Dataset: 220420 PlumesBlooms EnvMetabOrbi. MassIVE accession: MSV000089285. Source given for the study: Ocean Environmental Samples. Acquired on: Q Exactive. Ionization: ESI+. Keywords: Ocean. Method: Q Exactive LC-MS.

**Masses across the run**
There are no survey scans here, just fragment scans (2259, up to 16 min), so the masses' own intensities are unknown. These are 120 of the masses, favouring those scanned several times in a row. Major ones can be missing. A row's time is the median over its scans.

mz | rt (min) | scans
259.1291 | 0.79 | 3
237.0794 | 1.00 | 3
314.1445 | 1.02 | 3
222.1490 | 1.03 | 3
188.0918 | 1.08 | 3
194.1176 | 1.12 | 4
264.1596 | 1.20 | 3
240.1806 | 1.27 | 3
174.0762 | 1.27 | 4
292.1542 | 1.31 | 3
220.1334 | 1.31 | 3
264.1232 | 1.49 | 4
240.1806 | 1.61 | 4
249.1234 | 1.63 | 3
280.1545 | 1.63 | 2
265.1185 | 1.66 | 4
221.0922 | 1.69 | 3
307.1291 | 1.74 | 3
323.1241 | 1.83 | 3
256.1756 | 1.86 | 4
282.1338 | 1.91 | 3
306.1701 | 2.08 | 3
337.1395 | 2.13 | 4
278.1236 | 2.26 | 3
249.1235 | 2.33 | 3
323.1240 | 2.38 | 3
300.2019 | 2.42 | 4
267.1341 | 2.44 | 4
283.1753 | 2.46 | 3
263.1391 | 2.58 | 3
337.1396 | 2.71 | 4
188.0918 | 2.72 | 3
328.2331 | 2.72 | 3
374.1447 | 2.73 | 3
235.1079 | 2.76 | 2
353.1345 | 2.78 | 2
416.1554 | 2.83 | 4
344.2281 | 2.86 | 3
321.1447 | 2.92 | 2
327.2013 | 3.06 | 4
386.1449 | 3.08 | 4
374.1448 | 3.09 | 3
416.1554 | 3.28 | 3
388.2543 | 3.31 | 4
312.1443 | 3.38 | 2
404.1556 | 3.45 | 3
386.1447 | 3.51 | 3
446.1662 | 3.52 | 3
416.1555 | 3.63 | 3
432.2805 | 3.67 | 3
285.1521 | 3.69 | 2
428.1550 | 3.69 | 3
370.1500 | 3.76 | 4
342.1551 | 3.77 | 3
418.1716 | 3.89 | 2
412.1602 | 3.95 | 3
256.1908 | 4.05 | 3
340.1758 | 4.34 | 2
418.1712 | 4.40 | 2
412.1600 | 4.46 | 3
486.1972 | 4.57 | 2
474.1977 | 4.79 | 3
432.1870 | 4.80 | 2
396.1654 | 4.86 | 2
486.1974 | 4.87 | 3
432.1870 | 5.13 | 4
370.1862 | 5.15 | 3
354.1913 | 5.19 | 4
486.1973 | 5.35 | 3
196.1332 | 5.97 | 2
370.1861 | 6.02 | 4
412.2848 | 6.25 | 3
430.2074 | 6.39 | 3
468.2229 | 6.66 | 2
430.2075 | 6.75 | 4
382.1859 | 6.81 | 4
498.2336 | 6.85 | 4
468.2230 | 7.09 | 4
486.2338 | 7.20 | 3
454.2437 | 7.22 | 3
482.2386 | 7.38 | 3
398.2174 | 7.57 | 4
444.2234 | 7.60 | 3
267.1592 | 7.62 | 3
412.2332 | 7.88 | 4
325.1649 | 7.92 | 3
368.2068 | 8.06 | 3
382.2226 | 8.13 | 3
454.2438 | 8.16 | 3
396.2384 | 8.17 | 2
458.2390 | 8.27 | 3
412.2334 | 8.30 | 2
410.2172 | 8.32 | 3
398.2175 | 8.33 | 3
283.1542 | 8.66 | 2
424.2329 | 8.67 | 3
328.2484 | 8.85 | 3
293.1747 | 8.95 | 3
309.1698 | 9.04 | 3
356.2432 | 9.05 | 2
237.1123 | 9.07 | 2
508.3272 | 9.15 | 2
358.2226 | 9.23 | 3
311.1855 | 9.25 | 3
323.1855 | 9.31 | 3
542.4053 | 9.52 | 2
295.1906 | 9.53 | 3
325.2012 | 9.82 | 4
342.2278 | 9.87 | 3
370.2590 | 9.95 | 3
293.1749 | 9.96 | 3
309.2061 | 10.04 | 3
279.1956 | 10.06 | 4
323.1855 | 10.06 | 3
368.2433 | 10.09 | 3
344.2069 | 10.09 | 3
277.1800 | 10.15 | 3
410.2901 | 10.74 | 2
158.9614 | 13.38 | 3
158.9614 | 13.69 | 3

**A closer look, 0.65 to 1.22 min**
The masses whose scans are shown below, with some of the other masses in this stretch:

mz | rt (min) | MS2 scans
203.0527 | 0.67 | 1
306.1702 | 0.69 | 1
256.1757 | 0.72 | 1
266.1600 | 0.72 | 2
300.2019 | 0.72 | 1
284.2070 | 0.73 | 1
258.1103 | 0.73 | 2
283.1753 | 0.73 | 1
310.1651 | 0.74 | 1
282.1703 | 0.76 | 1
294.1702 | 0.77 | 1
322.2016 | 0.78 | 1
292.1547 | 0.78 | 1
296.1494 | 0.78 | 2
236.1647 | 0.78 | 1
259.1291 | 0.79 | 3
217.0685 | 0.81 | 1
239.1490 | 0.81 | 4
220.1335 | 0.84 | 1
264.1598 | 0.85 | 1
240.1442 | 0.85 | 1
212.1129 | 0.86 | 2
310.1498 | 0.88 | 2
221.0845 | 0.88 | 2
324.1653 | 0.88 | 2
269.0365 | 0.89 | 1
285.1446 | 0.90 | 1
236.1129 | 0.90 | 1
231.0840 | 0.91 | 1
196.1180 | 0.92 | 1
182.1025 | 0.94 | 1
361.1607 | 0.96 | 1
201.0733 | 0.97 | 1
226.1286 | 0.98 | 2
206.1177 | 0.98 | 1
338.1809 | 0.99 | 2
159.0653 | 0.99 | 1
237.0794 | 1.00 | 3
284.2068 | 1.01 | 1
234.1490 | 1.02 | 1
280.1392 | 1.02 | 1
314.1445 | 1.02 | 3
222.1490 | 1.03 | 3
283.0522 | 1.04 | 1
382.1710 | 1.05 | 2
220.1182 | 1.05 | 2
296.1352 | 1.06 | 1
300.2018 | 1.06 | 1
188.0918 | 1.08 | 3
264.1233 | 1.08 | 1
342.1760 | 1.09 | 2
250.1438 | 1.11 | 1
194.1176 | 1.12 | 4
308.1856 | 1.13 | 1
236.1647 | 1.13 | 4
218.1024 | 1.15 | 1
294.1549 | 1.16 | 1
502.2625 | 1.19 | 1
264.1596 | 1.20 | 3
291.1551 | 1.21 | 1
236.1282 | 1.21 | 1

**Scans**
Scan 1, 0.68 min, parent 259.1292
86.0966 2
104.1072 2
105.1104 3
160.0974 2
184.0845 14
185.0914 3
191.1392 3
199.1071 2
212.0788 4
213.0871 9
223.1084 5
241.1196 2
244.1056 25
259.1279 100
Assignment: C11H19N2O5+; most likely C11H18N2O5 as [M+H]+. No structure assigned.
Chance of each structure for C11H18N2O5 [M+H]+:
- aplysiapalythine C, CN=C1CC(O)(CO)CC(NCC(=O)O)=C1OC (0.29)
- COC1=C(NC=C(O)CO)CC(O)(CO)CC1=N (in silico) (0.06)
- something else (0.65)
Peak assignments:
- 86.0966 C5H12N+
- 104.1072 C5H14NO+
- 160.0974 C7H14NO3+ (C4H5NO2 lost)
- 184.0845 C8H12N2O3+•
- 185.0914 C8H13N2O3+ (C3H6O2 lost)
- 199.1071 C9H15N2O3+ (C2H4O2 lost)
- 212.0788 C9H12N2O4+•
- 213.0871 C9H13N2O4+ (C2H6O lost)
- 223.1084 C11H15N2O3+ (2 H2O lost)
- 244.1056 C10H16N2O5+•
- 259.1279 C11H19N2O5+ precursor

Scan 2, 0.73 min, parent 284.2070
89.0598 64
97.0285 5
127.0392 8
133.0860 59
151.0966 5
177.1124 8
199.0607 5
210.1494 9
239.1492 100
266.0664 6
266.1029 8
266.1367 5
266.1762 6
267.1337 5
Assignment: C12H30NO6+; most likely C12H26O6 as [M+NH4]+. No structure assigned. Likely class: Organooxygen compounds.
Chance of each structure for C12H26O6 [M+NH4]+:
- 3,6,9,12,15-Pentaoxaheptadecan-1-ol, CCOCCOCCOCCOCCOCCO (0.41)
- something else (0.59)
Peak assignments:
- 89.0598 C4H9O2+
- 97.0285 C5H5O2+
- 127.0392 C6H7O3+
- 133.0860 C6H13O3+
- 151.0966 C6H15O4+
- 239.1492 C10H23O6+ (C2H7N lost)

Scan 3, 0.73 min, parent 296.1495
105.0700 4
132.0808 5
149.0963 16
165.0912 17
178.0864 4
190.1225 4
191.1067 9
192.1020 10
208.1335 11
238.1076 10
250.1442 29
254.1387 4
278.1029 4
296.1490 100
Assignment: C15H22NO5+; most likely C15H21NO5 as [M+H]+. No structure assigned.
Peak assignments:
- 105.0700 C8H9+
- 132.0808 C9H10N+
- 149.0963 C10H13O+
- 165.0912 C10H13O2+
- 178.0864 C10H12NO2+
- 190.1225 C12H16NO+
- 191.1067 C12H15O2+
- 192.1020 C11H14NO2+
- 208.1335 C12H18NO2+ (C3H4O3 lost)
- 238.1076 C12H16NO4+ (C3H6O lost)
- 250.1442 C14H20NO3+ (CH2O2 lost)
- 254.1387 C13H20NO4+ (C2H2O lost)
- 296.1490 C15H22NO5+ precursor

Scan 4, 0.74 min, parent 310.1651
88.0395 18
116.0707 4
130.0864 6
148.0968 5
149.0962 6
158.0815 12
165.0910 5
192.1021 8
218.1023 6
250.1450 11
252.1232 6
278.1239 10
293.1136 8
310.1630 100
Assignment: Neutral losses: C2H4O2 to 250.1450. Fragments with one fitting formula: 158.0815 C7H12NO3+, 149.0962 C10H13O+, 148.0968 C6H14NO3+, 130.0864 C6H12NO2+, 116.0707 C5H10NO2+, 88.0395 C3H6NO2+.

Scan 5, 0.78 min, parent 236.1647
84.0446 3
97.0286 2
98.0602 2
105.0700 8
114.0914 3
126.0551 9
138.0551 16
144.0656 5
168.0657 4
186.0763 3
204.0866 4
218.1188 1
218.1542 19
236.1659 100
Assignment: The ion is C14H22NO2+.
Peak assignments:
- 84.0446 C4H6NO+
- 97.0286 C5H5O2+
- 98.0602 C5H8NO+
- 105.0700 C8H9+
- 114.0914 C6H12NO+
- 126.0551 C6H8NO2+
- 138.0551 C7H8NO2+ (C7H14 lost)
- 218.1542 C14H20NO+ (H2O lost)
- 236.1659 C14H22NO2+ precursor

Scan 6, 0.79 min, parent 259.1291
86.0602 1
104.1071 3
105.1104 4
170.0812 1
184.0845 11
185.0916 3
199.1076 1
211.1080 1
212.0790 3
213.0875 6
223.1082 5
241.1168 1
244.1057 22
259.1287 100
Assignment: C11H19N2O5+; most likely C11H18N2O5 as [M+H]+. No structure assigned.
Chance of each structure for C11H18N2O5 [M+H]+:
- aplysiapalythine C, CN=C1CC(O)(CO)CC(NCC(=O)O)=C1OC (0.29)
- COC1=C(NC=C(O)CO)CC(O)(CO)CC1=N (in silico) (0.06)
- something else (0.65)
Peak assignments:
- 86.0602 C4H8NO+
- 104.1071 C5H14NO+
- 170.0812 C8H12NO3+ (C3H7NO2 lost)
- 184.0845 C8H12N2O3+•
- 185.0916 C8H13N2O3+ (C3H6O2 lost)
- 199.1076 C9H15N2O3+ (C2H4O2 lost)
- 211.1080 C10H15N2O3+ (CH4O2 lost)
- 212.0790 C9H12N2O4+•
- 213.0875 C9H13N2O4+ (C2H6O lost)
- 223.1082 C11H15N2O3+ (2 H2O lost)
- 244.1057 C10H16N2O5+•
- 259.1287 C11H19N2O5+ precursor

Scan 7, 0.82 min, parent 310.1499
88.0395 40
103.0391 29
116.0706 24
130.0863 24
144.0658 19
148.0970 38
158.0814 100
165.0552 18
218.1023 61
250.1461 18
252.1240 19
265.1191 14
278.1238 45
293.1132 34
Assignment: C12H24NO8+; most likely C12H23NO8 as [M+H]+. No structure assigned.
Peak assignments:
- 88.0395 C3H6NO2+
- 103.0391 C4H7O3+
- 116.0706 C5H10NO2+
- 130.0863 C6H12NO2+
- 144.0658 C6H10NO3+
- 148.0970 C6H14NO3+
- 158.0814 C7H12NO3+
- 165.0552 C9H9O3+
- 218.1023 C9H16NO5+ (C3H8O3 lost)
- 278.1238 C11H20NO7+ (CH4O lost)

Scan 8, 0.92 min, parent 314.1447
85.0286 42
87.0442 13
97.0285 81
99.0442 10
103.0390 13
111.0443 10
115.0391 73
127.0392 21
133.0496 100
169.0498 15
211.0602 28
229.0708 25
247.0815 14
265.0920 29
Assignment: C11H24NO9+; most likely C11H20O9 as [M+NH4]+. No structure assigned. Likely class: Organooxygen compounds.
Peak assignments:
- 85.0286 C4H5O2+
- 87.0442 C4H7O2+
- 97.0285 C5H5O2+
- 99.0442 C5H7O2+
- 103.0390 C4H7O3+
- 111.0443 C6H7O2+
- 115.0391 C5H7O3+
- 127.0392 C6H7O3+
- 133.0496 C5H9O4+
- 169.0498 C8H9O4+
- 211.0602 C10H11O5+
- 229.0708 C10H13O6+
- 247.0815 C10H15O7+
- 265.0920 C10H17O8+

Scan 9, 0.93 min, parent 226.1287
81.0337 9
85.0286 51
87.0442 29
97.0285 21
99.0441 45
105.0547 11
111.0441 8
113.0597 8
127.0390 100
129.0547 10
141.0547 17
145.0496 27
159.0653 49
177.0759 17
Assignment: C8H20NO6+; most likely C8H16O6 as [M+NH4]+. No structure assigned. Likely class: Organooxygen compounds.
Peak assignments:
- 81.0337 C5H5O+
- 85.0286 C4H5O2+
- 87.0442 C4H7O2+
- 97.0285 C5H5O2+
- 99.0441 C5H7O2+
- 105.0547 C4H9O3+
- 111.0441 C6H7O2+
- 113.0597 C6H9O2+
- 127.0390 C6H7O3+
- 129.0547 C6H9O3+
- 141.0547 C7H9O3+
- 145.0496 C6H9O4+
- 159.0653 C7H11O4+
- 177.0759 C7H13O5+

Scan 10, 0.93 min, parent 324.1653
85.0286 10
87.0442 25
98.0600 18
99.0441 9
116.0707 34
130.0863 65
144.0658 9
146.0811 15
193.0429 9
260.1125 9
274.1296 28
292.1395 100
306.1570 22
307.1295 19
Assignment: The ion is C13H26NO8+. Likely class: Organooxygen compounds.
Peak assignments:
- 85.0286 C4H5O2+
- 87.0442 C4H7O2+
- 98.0600 C5H8NO+
- 99.0441 C5H7O2+
- 116.0707 C5H10NO2+
- 130.0863 C6H12NO2+
- 144.0658 C6H10NO3+
- 146.0811 C6H12NO3+
- 260.1125 C11H18NO6+
- 274.1296 C12H20NO6+
- 292.1395 C12H22NO7+ (CH4O lost)

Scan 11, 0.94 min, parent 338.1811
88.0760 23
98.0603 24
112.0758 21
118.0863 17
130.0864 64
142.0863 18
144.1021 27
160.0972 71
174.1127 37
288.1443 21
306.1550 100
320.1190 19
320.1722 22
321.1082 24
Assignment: The ion is C14H28NO8+.
Peak assignments:
- 88.0760 C4H10NO+
- 98.0603 C5H8NO+
- 112.0758 C6H10NO+
- 118.0863 C5H12NO2+
- 130.0864 C6H12NO2+
- 142.0863 C7H12NO2+
- 144.1021 C7H14NO2+
- 160.0972 C7H14NO3+
- 174.1127 C8H16NO3+
- 288.1443 C13H22NO6+
- 306.1550 C13H24NO7+ (CH4O lost)

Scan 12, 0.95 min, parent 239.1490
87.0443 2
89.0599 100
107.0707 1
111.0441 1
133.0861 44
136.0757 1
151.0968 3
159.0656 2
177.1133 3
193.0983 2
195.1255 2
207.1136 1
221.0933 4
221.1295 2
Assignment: The ion is C10H23O6+. Likely class: Organooxygen compounds.
Peak assignments:
- 89.0599 C4H9O2+
- 133.0861 C6H13O3+

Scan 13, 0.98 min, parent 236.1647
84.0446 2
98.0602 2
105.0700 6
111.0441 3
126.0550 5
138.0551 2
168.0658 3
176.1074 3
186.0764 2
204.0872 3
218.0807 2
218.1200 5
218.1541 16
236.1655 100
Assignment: The ion is C14H22NO2+.
Peak assignments:
- 84.0446 C4H6NO+
- 98.0602 C5H8NO+
- 105.0700 C8H9+
- 111.0441 C6H7O2+
- 126.0550 C6H8NO2+
- 138.0551 C7H8NO2+ (C7H14 lost)
- 176.1074 C11H14NO+ (C3H8O lost)
- 218.1541 C14H20NO+ (H2O lost)
- 236.1655 C14H22NO2+ precursor

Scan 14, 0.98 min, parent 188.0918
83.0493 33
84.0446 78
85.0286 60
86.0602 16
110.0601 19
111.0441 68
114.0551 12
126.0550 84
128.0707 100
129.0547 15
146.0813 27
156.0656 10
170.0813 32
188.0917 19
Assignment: The ion is C8H14NO4+. Likely class: Organooxygen compounds. May be an in-source fragment.
Peak assignments:
- 83.0493 C5H7O+
- 84.0446 C4H6NO+
- 85.0286 C4H5O2+
- 86.0602 C4H8NO+
- 110.0601 C6H8NO+ (C2H6O3 lost)
- 111.0441 C6H7O2+ (C2H7NO2 lost)
- 114.0551 C5H8NO2+ (C3H6O2 lost)
- 126.0550 C6H8NO2+ (C2H6O2 lost)
- 128.0707 C6H10NO2+ (C2H4O2 lost)
- 129.0547 C6H9O3+ (C2H5NO lost)
- 146.0813 C6H12NO3+ (C2H2O lost)
- 156.0656 C7H10NO3+ (CH4O lost)
- 170.0813 C8H12NO3+ (H2O lost)
- 188.0917 C8H14NO4+ precursor

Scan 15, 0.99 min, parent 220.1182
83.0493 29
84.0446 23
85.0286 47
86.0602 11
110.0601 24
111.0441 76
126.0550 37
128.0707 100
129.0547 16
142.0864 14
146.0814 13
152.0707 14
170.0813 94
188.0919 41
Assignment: C9H18NO5+; most likely C9H17NO5 as [M+H]+. No structure assigned. Likely class: Organooxygen compounds.
Peak assignments:
- 83.0493 C5H7O+
- 84.0446 C4H6NO+
- 85.0286 C4H5O2+
- 86.0602 C4H8NO+
- 110.0601 C6H8NO+
- 111.0441 C6H7O2+
- 126.0550 C6H8NO2+
- 128.0707 C6H10NO2+ (C3H8O3 lost)
- 129.0547 C6H9O3+ (C3H9NO2 lost)
- 142.0864 C7H12NO2+ (C2H6O3 lost)
- 146.0814 C6H12NO3+ (C3H6O2 lost)
- 152.0707 C8H10NO2+
- 170.0813 C8H12NO3+
- 188.0919 C8H14NO4+ (CH4O lost)

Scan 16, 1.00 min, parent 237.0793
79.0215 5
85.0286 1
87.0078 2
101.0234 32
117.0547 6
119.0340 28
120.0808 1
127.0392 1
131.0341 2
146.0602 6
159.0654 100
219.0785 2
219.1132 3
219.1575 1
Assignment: Candidate ion formulas, none certain: C9H17O5S+, score 0.83. If right, neutral C9H16O5S, [M+H]+. Assuming C9H17O5S+: fragment formulas: 159.0654 C7H11O4+, 119.0340 C4H7O4+, 117.0547 C5H9O3+, 101.0234 C4H5O3+, 79.0215 C2H7OS+.

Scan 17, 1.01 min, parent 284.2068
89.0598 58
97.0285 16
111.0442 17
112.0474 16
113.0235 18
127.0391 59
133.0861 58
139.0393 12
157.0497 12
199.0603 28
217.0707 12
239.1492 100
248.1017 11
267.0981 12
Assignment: C12H30NO6+; most likely C12H26O6 as [M+NH4]+. No structure assigned.
Peak assignments:
- 89.0598 C4H9O2+
- 97.0285 C5H5O2+
- 111.0442 C6H7O2+
- 113.0235 C5H5O3+
- 127.0391 C6H7O3+
- 133.0861 C6H13O3+
- 239.1492 C10H23O6+ (C2H7N lost)

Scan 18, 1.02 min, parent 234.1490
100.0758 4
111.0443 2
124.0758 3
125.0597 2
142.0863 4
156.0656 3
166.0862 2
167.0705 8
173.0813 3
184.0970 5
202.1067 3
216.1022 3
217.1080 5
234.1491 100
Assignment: Ion formula probably C14H20NO2+.
Peak assignments:
- 100.0758 C5H10NO+
- 111.0443 C6H7O2+
- 124.0758 C7H10NO+
- 125.0597 C7H9O2+
- 142.0863 C7H12NO2+ (C7H8 lost)
- 166.0862 C9H12NO2+ (C5H8 lost)
- 234.1491 C14H20NO2+ precursor

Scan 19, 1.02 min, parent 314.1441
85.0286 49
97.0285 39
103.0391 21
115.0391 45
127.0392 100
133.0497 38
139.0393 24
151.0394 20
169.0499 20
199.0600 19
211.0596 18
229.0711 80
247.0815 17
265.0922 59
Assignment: [M+NH4]+ of C11H20O9; a weak lead is COC(=O)C1(OC)CC(O)C(O)C(C(O)C(O)CO)O1 or something close to it. Likely class: Organooxygen compounds.
Chance of each structure for C11H20O9 [M+NH4]+:
- COC(=O)C1(OC)CC(O)C(O)C(C(O)C(O)CO)O1 (0.20)
- something else (0.80)
Peak assignments:
- 85.0286 C4H5O2+
- 97.0285 C5H5O2+
- 103.0391 C4H7O3+
- 115.0391 C5H7O3+
- 127.0392 C6H7O3+
- 133.0497 C5H9O4+
- 139.0393 C7H7O3+
- 151.0394 C8H7O3+
- 169.0499 C8H9O4+
- 199.0600 C9H11O5+
- 211.0596 C10H11O5+
- 229.0711 C10H13O6+
- 247.0815 C10H15O7+
- 265.0922 C10H17O8+

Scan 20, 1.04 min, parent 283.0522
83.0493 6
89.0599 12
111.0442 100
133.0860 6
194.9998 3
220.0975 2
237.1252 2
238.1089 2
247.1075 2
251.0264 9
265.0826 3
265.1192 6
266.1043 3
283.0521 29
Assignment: Candidate ion formulas, none certain: C17H12ClO2+, score 0.88. Assuming C17H12ClO2+: assigned ions: 251.0264 C16H8ClO+, 111.0442 C6H7O2+, 83.0493 C5H7O+.

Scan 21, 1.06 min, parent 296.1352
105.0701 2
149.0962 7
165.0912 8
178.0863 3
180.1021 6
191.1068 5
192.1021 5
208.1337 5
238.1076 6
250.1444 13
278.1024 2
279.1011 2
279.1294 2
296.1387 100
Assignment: Fragments with one fitting formula: 165.0912 C10H13O2+, 149.0962 C10H13O+, 105.0701 C8H9+.

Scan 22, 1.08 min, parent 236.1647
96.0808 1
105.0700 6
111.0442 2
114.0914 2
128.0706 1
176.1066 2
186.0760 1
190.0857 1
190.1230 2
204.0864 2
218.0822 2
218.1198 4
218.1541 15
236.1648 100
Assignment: The ion is C14H22NO2+.
Peak assignments:
- 96.0808 C6H10N+
- 105.0700 C8H9+
- 111.0442 C6H7O2+
- 114.0914 C6H12NO+
- 128.0706 C6H10NO2+
- 176.1066 C11H14NO+ (C3H8O lost)
- 190.1230 C12H16NO+ (C2H6O lost)
- 218.1541 C14H20NO+ (H2O lost)
- 236.1648 C14H22NO2+ precursor

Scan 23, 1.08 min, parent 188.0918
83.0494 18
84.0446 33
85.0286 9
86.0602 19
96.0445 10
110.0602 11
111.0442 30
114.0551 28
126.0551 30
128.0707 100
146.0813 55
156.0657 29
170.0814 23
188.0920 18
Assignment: The ion is C8H14NO4+. May be an in-source fragment.
Peak assignments:
- 83.0494 C5H7O+
- 84.0446 C4H6NO+
- 85.0286 C4H5O2+
- 86.0602 C4H8NO+
- 96.0445 C5H6NO+ (C3H8O3 lost)
- 110.0602 C6H8NO+ (C2H6O3 lost)
- 111.0442 C6H7O2+ (C2H7NO2 lost)
- 114.0551 C5H8NO2+ (C3H6O2 lost)
- 126.0551 C6H8NO2+ (C2H6O2 lost)
- 128.0707 C6H10NO2+ (C2H4O2 lost)
- 146.0813 C6H12NO3+ (C2H2O lost)
- 156.0657 C7H10NO3+ (CH4O lost)
- 170.0814 C8H12NO3+ (H2O lost)
- 188.0920 C8H14NO4+ precursor

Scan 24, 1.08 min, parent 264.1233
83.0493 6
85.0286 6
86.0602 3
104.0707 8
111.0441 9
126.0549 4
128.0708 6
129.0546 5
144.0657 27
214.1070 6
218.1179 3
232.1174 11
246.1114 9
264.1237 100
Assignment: The ion is C14H18NO4+.
Peak assignments:
- 83.0493 C5H7O+
- 85.0286 C4H5O2+
- 86.0602 C4H8NO+
- 104.0707 C4H10NO2+
- 111.0441 C6H7O2+
- 126.0549 C6H8NO2+
- 128.0708 C6H10NO2+
- 129.0546 C6H9O3+
- 144.0657 C6H10NO3+
- 214.1070 C10H16NO4+ (C4H2 lost)
- 218.1179 C13H16NO2+ (CH2O2 lost)
- 264.1237 C14H18NO4+ precursor

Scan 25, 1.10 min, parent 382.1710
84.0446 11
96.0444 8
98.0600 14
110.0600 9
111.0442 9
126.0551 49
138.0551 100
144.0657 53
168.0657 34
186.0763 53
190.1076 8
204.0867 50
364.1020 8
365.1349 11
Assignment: C15H28NO10+; most likely C15H27NO10 as [M+H]+. No structure assigned. Likely class: Organooxygen compounds.
Peak assignments:
- 84.0446 C4H6NO+
- 96.0444 C5H6NO+
- 98.0600 C5H8NO+
- 110.0600 C6H8NO+
- 111.0442 C6H7O2+
- 126.0551 C6H8NO2+
- 138.0551 C7H8NO2+
- 144.0657 C6H10NO3+
- 168.0657 C8H10NO3+
- 186.0763 C8H12NO4+
- 190.1076 C8H16NO4+
- 204.0867 C8H14NO5+

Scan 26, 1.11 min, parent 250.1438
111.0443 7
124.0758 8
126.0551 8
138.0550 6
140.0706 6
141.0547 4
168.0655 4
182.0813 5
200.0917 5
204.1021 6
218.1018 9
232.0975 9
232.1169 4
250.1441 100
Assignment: The ion is C14H20NO3+.
Peak assignments:
- 111.0443 C6H7O2+
- 124.0758 C7H10NO+
- 126.0551 C6H8NO2+
- 138.0550 C7H8NO2+
- 140.0706 C7H10NO2+
- 141.0547 C7H9O3+
- 168.0655 C8H10NO3+ (C6H10 lost)
- 182.0813 C9H12NO3+ (C5H8 lost)
- 204.1021 C12H14NO2+ (C2H6O lost)
- 250.1441 C14H20NO3+ precursor

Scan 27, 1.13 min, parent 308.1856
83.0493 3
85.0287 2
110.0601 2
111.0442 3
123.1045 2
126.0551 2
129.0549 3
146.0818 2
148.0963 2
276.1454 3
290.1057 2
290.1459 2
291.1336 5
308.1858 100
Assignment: Ion formula probably C17H26NO4+. The call may need more than this one scan.
Peak assignments:
- 83.0493 C5H7O+
- 85.0287 C4H5O2+
- 111.0442 C6H7O2+
- 129.0549 C6H9O3+
- 308.1858 C17H26NO4+ precursor

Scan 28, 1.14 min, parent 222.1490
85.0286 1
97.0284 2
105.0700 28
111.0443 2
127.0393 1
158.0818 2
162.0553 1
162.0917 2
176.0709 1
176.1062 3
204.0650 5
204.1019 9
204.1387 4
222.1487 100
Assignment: The ion is C13H20NO2+.
Peak assignments:
- 85.0286 C4H5O2+
- 97.0284 C5H5O2+
- 105.0700 C8H9+
- 111.0443 C6H7O2+
- 162.0917 C10H12NO+ (C3H8O lost)
- 176.1062 C11H14NO+ (C2H6O lost)
- 204.1387 C13H18NO+ (H2O lost)
- 222.1487 C13H20NO2+ precursor

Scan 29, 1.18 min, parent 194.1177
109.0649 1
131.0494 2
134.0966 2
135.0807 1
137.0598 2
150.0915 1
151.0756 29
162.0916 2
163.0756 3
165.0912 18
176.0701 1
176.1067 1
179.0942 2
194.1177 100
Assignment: The ion is C11H16NO2+. Likely class: Tetrahydroisoquinolines.
Peak assignments:
- 131.0494 C9H7O+
- 134.0966 C9H12N+ (C2H4O2 lost)
- 137.0598 C8H9O2+ (C3H7N lost)
- 151.0756 C9H11O2+ (C2H5N lost)
- 162.0916 C10H12NO+ (CH4O lost)
- 163.0756 C10H11O2+ (CH5N lost)
- 165.0912 C10H13O2+ (CH3N lost)
- 194.1177 C11H16NO2+ precursor

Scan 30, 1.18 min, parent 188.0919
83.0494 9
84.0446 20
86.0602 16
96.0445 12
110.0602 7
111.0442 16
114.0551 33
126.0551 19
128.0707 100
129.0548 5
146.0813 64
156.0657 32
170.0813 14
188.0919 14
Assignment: The ion is C8H14NO4+. Likely class: Organooxygen compounds.
Peak assignments:
- 83.0494 C5H7O+
- 84.0446 C4H6NO+
- 86.0602 C4H8NO+
- 96.0445 C5H6NO+ (C3H8O3 lost)
- 110.0602 C6H8NO+ (C2H6O3 lost)
- 111.0442 C6H7O2+ (C2H7NO2 lost)
- 114.0551 C5H8NO2+ (C3H6O2 lost)
- 126.0551 C6H8NO2+ (C2H6O2 lost)
- 128.0707 C6H10NO2+ (C2H4O2 lost)
- 129.0548 C6H9O3+ (C2H5NO lost)
- 146.0813 C6H12NO3+ (C2H2O lost)
- 156.0657 C7H10NO3+ (CH4O lost)
- 170.0813 C8H12NO3+ (H2O lost)
- 188.0919 C8H14NO4+ precursor

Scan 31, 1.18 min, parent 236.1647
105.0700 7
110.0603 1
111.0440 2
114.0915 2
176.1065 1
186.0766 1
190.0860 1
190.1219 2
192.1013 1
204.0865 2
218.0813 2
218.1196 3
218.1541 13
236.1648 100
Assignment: The ion is C14H22NO2+.
Peak assignments:
- 105.0700 C8H9+
- 110.0603 C6H8NO+
- 111.0440 C6H7O2+
- 114.0915 C6H12NO+
- 176.1065 C11H14NO+ (C3H8O lost)
- 190.1219 C12H16NO+ (C2H6O lost)
- 192.1013 C11H14NO2+ (C3H8 lost)
- 218.1541 C14H20NO+ (H2O lost)
- 236.1648 C14H22NO2+ precursor

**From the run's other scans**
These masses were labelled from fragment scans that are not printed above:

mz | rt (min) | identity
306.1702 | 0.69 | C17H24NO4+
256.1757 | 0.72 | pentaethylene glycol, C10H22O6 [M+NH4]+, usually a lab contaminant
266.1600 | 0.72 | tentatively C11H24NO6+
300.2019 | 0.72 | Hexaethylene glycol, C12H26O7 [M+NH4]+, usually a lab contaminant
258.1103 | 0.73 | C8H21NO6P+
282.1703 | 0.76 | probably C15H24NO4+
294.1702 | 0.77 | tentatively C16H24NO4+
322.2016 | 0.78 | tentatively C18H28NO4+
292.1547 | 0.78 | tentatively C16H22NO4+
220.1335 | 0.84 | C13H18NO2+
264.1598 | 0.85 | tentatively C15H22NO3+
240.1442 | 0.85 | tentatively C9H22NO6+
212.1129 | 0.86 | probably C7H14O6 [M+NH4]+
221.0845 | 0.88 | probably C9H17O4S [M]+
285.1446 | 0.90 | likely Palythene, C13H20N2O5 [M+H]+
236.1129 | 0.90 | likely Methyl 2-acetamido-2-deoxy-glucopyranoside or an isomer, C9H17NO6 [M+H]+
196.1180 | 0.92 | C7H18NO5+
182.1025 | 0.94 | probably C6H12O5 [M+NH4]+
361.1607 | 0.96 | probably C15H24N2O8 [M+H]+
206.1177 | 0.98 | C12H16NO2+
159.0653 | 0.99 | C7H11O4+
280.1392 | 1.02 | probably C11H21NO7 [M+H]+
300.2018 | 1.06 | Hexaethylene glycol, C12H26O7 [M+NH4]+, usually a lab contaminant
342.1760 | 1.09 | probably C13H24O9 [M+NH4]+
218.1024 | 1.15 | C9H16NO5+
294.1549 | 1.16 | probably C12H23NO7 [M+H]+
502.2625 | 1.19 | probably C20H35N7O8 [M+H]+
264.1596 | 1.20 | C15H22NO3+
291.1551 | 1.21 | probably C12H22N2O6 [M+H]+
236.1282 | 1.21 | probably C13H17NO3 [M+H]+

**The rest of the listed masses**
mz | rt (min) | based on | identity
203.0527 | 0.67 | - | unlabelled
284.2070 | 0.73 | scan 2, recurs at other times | probably C12H26O6 [M+NH4]+ (perhaps background, or a peak's tail)
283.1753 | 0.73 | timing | probably [M+H]+ of the molecule that gives 300.2019 (Hexaethylene glycol), usually a lab contaminant
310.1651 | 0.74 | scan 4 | unlabelled
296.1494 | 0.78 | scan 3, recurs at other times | probably C15H21NO5 [M+H]+ (perhaps background, or a peak's tail)
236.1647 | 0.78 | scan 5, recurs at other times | C14H22NO2+ (perhaps background, or a peak's tail)
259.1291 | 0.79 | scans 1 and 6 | probably C11H18N2O5 [M+H]+
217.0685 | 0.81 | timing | probably [M+Na]+ of the molecule that gives 212.1129 (C7H14O6)
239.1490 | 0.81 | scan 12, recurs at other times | C10H23O6+ (perhaps background, or a peak's tail)
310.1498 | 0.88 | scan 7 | probably C12H23NO8 [M+H]+
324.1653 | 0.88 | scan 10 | C13H26NO8+
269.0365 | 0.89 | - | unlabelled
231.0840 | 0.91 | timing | probably [M+Na]+ of the molecule that gives 226.1286 (C8H16O6)
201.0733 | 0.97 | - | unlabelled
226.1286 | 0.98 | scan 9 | probably C8H16O6 [M+NH4]+
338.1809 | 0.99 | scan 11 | C14H28NO8+
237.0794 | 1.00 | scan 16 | unlabelled
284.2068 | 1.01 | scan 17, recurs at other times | probably C12H26O6 [M+NH4]+ (perhaps background, or a peak's tail)
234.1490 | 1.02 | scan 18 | tentatively C14H20NO2+
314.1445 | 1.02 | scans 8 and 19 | tentatively COC(=O)C1(OC)CC(O)C(O)C(C(O)C(O)CO)O1 or an isomer, C11H20O9 [M+NH4]+
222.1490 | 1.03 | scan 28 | C13H20NO2+
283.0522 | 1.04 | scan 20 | unlabelled
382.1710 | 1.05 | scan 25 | probably C15H27NO10 [M+H]+
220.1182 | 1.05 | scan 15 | probably C9H17NO5 [M+H]+
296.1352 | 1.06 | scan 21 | unlabelled
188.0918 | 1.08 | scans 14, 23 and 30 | C8H14NO4+
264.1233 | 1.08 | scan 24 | C14H18NO4+
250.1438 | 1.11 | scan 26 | C14H20NO3+
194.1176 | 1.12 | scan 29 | C11H16NO2+
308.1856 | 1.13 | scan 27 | tentatively C17H26NO4+
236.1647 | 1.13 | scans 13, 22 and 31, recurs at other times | C14H22NO2+ (perhaps background, or a peak's tail)

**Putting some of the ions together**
- At 0.72 min, 2 masses probably come from one molecule, Hexaethylene glycol (C12H26O7), usually a lab contaminant: 300.2019 [M+NH4]+ and 283.1753 [M+H]+.
- At 0.86 min, 2 masses probably come from one molecule, C7H14O6: 212.1129 [M+NH4]+ and 217.0685 [M+Na]+.
- At 0.98 min, 2 masses probably come from one molecule, C8H16O6: 226.1286 [M+NH4]+ and 231.0840 [M+Na]+.